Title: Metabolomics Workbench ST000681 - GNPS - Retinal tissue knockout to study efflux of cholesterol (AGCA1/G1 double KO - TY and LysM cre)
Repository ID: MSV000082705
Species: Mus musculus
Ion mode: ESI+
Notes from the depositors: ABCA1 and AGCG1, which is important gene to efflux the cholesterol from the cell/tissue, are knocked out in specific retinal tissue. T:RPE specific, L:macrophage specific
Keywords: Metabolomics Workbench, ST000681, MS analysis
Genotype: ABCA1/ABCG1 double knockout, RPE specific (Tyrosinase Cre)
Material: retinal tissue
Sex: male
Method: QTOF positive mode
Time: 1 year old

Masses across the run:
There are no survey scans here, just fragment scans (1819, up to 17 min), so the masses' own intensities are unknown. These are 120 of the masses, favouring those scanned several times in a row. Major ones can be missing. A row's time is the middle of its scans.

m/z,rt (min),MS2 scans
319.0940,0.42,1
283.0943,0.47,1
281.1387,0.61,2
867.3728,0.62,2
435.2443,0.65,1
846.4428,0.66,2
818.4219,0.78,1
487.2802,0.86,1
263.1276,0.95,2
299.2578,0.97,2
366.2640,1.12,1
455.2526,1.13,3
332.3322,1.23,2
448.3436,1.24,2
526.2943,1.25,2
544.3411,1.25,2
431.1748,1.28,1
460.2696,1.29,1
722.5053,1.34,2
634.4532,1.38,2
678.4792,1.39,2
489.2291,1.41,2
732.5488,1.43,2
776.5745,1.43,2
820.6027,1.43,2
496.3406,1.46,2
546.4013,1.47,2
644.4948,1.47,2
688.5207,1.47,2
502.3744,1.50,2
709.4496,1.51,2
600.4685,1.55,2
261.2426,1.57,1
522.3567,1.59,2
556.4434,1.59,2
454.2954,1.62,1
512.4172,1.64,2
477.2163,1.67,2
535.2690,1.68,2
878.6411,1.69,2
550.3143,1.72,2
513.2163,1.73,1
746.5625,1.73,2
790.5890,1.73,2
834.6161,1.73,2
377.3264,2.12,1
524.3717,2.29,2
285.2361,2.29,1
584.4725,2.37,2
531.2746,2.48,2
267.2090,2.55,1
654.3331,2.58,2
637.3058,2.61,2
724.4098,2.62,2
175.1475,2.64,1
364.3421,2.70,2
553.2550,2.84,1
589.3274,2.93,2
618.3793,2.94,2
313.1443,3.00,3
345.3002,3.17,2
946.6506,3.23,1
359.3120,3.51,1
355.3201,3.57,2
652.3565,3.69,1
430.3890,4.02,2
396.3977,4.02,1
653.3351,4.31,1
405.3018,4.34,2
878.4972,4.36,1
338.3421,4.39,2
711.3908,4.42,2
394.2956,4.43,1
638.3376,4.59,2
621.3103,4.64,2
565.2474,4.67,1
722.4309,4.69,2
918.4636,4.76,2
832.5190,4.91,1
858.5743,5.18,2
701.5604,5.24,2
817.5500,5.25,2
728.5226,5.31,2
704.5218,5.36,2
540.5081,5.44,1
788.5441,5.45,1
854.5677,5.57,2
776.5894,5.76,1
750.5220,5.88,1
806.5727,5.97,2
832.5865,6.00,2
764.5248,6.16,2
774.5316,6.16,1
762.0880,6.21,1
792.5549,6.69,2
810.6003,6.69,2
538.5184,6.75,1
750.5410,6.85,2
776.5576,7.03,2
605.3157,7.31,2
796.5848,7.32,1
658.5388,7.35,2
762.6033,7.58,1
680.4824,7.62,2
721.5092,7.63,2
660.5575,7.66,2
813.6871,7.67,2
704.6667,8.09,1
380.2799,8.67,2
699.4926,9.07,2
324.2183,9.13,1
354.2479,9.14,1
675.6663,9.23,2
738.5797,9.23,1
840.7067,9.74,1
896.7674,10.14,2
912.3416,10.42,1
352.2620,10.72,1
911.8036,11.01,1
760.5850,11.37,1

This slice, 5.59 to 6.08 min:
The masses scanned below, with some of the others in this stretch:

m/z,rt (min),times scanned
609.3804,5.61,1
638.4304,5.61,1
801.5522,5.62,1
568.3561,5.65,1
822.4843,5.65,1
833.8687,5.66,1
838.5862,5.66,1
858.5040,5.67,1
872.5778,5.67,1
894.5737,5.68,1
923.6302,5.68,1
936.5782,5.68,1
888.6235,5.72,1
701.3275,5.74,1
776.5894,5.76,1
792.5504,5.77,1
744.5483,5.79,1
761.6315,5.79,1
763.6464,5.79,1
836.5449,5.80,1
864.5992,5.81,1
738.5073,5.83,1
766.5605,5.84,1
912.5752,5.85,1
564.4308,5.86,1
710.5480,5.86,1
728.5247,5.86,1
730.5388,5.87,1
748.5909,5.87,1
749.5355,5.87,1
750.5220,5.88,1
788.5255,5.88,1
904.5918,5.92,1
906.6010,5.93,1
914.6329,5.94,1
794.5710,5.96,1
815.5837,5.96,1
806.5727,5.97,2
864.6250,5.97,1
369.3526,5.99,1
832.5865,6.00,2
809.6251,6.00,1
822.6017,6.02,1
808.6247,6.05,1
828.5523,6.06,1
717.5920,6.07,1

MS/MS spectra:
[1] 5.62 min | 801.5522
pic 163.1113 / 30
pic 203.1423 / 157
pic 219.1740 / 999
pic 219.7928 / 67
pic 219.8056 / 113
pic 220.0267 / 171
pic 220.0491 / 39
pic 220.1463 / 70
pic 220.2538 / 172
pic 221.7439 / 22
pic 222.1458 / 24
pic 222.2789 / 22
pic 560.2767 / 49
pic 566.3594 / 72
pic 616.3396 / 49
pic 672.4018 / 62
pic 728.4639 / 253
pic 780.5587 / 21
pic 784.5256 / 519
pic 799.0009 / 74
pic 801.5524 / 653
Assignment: [M+NH4]+ of C48H69N3O6; best candidate, uncertain: Irganox 3114, CC(C)(C)c1cc(Cn2c(=O)n(Cc3cc(C(C)(C)C)c(O)c(C(C)(C)C)c3)c(=O)n(Cc3cc(C(C)(C)C)c(O)c(C(C)(C)C)c3)c2=O)cc(C(C)(C)C)c1O. (p = 0.65).
Peak formulas, by exact mass:
203.1423 = C14H19O+
219.1740 = C15H23O+
560.2767 = C32H38N3O6+
616.3396 = C36H46N3O6+
672.4018 = C40H54N3O6+
728.4639 = C44H62N3O6+
784.5256 = C48H70N3O6+
801.5524 = C48H73N4O6+ (precursor)
Chance of each structure for C48H69N3O6 [M+NH4]+:
Irganox 3114, CC(C)(C)c1cc(Cn2c(=O)n(Cc3cc(C(C)(C)C)c(O)c(C(C)(C)C)c3)c(=O)n(Cc3cc(C(C)(C)C)c(O)c(C(C)(C)C)c3)c2=O)cc(C(C)(C)C)c1O (0.65)
something else (0.35)

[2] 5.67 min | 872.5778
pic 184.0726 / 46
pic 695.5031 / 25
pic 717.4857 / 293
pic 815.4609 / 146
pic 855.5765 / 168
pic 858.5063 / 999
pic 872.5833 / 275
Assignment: Tentative composition C50H83NO9P+. Another ion of the same compound would help confirm this. Some main peaks are unassigned, so the spectrum may be mixed.

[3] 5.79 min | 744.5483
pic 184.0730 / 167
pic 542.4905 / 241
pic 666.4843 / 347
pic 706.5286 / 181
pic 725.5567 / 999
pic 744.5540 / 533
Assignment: The ion is C41H79NO8P+.

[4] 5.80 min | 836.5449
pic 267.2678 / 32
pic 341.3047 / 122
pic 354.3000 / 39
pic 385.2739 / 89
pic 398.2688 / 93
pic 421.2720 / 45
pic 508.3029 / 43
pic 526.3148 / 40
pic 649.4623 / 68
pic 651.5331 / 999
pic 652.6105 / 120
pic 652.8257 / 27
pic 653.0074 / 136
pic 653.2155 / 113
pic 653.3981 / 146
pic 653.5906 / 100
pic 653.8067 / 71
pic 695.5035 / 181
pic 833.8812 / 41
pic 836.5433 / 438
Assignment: PS 40:6, C46H78NO10P, [M+H]+; phosphatidylserine by its class-specific fragments.
Peak formulas, by exact mass:
341.3047 = C21H41O3+
508.3029 = C24H47NO8P+
653.5906 = C44H77O3+
836.5433 = C46H79NO10P+ (precursor)

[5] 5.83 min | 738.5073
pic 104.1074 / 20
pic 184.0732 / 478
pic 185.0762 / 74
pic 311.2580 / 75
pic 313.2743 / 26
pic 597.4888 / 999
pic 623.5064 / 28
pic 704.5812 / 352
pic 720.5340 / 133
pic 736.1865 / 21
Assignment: The ion is C41H73NO8P+. (p = 0.99). Class: Glycerophospholipids.
Peak formulas, by exact mass:
184.0732 = C5H15NO4P+
311.2580 = C19H35O3+
597.4888 = C39H65O4+

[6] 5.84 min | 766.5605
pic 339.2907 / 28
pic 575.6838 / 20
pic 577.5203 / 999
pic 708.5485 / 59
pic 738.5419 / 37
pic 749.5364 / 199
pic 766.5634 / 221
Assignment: [M+NH4]+ of PG 34:1, C40H77O10P (rule-based lipid annotation).
Peak formulas, by exact mass:
577.5203 = C37H69O4+
708.5485 = C38H79NO8P+
749.5364 = C40H78O10P+
766.5634 = C40H81NO10P+ (precursor)

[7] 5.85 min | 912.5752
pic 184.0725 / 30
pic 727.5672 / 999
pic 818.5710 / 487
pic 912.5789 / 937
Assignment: Level 3: PS 46:10 | C52H82NO10P | [M+H]+.

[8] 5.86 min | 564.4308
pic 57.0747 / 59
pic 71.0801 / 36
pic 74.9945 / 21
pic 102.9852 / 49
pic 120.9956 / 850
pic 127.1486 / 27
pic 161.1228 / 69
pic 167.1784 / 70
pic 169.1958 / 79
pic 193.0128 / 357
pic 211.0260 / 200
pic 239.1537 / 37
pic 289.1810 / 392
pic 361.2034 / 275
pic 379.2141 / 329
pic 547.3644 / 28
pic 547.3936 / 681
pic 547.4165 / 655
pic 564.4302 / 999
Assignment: The ion is C30H62NO6S+. This scan alone may not settle the call.

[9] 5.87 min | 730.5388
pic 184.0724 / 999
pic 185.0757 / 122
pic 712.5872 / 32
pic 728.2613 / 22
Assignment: PC 32:2, C40H76NO8P, [M+H]+; phosphatidylcholine by its class-specific fragments.
Peak formulas, by exact mass:
184.0724 = C5H15NO4P+

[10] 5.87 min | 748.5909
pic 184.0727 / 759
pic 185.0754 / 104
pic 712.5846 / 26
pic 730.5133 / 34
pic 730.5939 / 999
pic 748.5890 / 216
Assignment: Tentative composition C41H83NO8P+. Some main peaks are unassigned, so the spectrum may be mixed.

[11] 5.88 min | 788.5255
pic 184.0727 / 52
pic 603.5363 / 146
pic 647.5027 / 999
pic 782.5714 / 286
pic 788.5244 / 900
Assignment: The ion is C45H75NO8P+. (p = 0.97).
Peak formulas, by exact mass:
184.0727 = C5H15NO4P+
603.5363 = C39H71O4+
647.5027 = C43H67O4+
788.5244 = C45H75NO8P+ (precursor)

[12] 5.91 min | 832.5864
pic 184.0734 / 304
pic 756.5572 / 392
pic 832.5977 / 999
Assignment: C48H83NO8P+; most likely C48H82NO8P as [M+H]+. No structure assigned. (p = 0.81).
Peak formulas, by exact mass:
184.0734 = C5H15NO4P+
756.5572 = C42H79NO8P+

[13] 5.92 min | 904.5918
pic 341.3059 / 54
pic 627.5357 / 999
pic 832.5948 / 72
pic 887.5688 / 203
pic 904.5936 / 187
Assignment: C47H87NO13P+; most likely C47H83O13P as [M+NH4]+. No structure assigned. (p = 0.99).
Peak formulas, by exact mass:
341.3059 = C21H41O3+
627.5357 = C41H71O4+
887.5688 = C47H84O13P+
904.5936 = C47H87NO13P+ (precursor)

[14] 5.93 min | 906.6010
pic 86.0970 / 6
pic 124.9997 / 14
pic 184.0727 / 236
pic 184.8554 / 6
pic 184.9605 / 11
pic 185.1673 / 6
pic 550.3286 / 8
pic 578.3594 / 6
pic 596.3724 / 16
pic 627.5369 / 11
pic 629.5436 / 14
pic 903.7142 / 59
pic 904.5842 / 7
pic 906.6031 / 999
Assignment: phosphatidylcholine; PC 46:12; C54H84NO8P; [M+H]+.
Peak formulas, by exact mass:
124.9997 = C2H6O4P+
184.0727 = C5H15NO4P+
627.5369 = C41H71O4+
906.6031 = C54H85NO8P+ (precursor)

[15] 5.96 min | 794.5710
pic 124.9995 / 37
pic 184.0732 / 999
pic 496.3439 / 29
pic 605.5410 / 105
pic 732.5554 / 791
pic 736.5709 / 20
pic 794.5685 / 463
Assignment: The ion is C45H81NO8P+. (p = 0.92).
Peak formulas, by exact mass:
184.0732 = C5H15NO4P+
794.5685 = C45H81NO8P+ (precursor)

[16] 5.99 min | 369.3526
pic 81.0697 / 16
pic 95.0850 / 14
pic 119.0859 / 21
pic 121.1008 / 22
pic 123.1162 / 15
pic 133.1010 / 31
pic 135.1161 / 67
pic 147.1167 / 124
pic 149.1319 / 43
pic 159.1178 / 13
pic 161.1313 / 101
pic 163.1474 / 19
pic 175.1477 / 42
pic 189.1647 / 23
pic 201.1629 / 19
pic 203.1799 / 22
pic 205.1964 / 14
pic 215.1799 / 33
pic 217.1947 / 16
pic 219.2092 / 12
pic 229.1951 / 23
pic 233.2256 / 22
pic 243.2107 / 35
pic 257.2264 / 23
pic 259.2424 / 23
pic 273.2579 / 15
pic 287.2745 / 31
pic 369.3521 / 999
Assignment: The ion is C27H45+. (p = 1.00).
Peak formulas, by exact mass:
81.0697 = C6H9+
95.0850 = C7H11+
119.0859 = C9H11+
121.1008 = C9H13+
123.1162 = C9H15+
133.1010 = C10H13+
135.1161 = C10H15+
147.1167 = C11H15+
149.1319 = C11H17+
159.1178 = C12H15+
161.1313 = C12H17+
163.1474 = C12H19+
175.1477 = C13H19+
189.1647 = C14H21+
201.1629 = C15H21+
203.1799 = C15H23+
205.1964 = C15H25+
215.1799 = C16H23+
217.1947 = C16H25+
219.2092 = C16H27+
229.1951 = C17H25+
233.2256 = C17H29+
243.2107 = C18H27+
257.2264 = C19H29+
259.2424 = C19H31+
273.2579 = C20H33+
287.2745 = C21H35+
369.3521 = C27H45+ (precursor)

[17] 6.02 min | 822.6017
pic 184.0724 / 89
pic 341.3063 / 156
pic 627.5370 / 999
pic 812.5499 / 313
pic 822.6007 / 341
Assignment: Tentative composition C47H85NO8P+. This scan alone may not settle the call. (p = 0.75).
Peak formulas, by exact mass:
184.0724 = C5H15NO4P+
341.3063 = C21H41O3+
627.5370 = C41H71O4+
822.6007 = C47H85NO8P+ (precursor)

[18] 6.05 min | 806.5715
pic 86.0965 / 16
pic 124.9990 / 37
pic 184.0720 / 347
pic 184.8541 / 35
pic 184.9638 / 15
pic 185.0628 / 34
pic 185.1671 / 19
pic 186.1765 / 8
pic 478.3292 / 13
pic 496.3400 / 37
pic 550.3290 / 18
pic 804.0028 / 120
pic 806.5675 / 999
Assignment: phosphatidylcholine; PC 38:6; C46H80NO8P; [M+H]+.
Peak formulas, by exact mass:
86.0965 = C5H12N+
124.9990 = C2H6O4P+
184.0720 = C5H15NO4P+
550.3290 = C30H49NO6P+
806.5675 = C46H81NO8P+ (precursor)

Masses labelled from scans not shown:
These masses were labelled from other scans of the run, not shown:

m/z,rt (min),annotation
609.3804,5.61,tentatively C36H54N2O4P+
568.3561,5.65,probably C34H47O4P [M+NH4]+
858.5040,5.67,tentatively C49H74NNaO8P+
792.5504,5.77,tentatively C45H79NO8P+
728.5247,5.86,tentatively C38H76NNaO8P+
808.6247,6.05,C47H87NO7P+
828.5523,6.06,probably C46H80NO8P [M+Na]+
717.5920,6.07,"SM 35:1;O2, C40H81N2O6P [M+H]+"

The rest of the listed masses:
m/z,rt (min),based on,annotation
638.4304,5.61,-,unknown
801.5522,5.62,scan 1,"tentatively Irganox 3114, C48H69N3O6 [M+NH4]+, usually a lab contaminant"
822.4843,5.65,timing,"probably [M+K]+ of the molecule that gives 801.5522 (tentatively Irganox 3114), usually a lab contaminant"
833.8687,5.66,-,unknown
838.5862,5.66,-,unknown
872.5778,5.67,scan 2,tentatively C50H83NO9P+ (the spectrum may be mixed)
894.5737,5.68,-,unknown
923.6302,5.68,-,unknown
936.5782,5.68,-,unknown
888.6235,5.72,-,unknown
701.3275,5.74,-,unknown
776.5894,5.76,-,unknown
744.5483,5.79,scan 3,probably C41H79NO8P+
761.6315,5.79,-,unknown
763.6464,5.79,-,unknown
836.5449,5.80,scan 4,"PS 40:6, C46H78NO10P [M+H]+"
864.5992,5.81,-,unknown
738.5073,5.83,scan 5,C41H73NO8P+
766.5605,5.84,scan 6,"PG 34:1 or its isomer BMP, C40H77O10P [M+NH4]+"
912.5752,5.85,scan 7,"PS 46:10, C52H82NO10P [M+H]+"
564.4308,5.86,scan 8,probably C30H62NO6S+
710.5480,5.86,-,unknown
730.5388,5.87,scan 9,"PC 32:2, C40H76NO8P [M+H]+"
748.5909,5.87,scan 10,tentatively C41H83NO8P+ (the spectrum may be mixed)
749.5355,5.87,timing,probably [M+H]+ of the molecule that gives 766.5605 (PG 34:1 or its isomer BMP)
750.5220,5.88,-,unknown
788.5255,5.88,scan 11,C45H75NO8P+
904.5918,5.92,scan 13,probably C47H83O13P [M+NH4]+
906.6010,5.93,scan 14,"PC 46:12, C54H84NO8P [M+H]+"
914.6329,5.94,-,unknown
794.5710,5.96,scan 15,C45H81NO8P+
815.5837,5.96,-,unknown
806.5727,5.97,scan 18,"PC 38:6, C46H80NO8P [M+H]+"
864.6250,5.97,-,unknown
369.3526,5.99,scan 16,C27H45+
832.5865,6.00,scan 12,probably C48H82NO8P [M+H]+
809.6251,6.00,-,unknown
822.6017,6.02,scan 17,tentatively C47H85NO8P+

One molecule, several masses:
- At 5.62 min, 2 masses probably come from one molecule, tentatively Irganox 3114 (C48H69N3O6), usually a lab contaminant: 801.5522 [M+NH4]+ and 822.4843 [M+K]+.
- At 5.84 min, 2 masses probably come from one molecule, PG 34:1 or its isomer BMP (C40H77O10P): 766.5605 [M+NH4]+ and 749.5355 [M+H]+.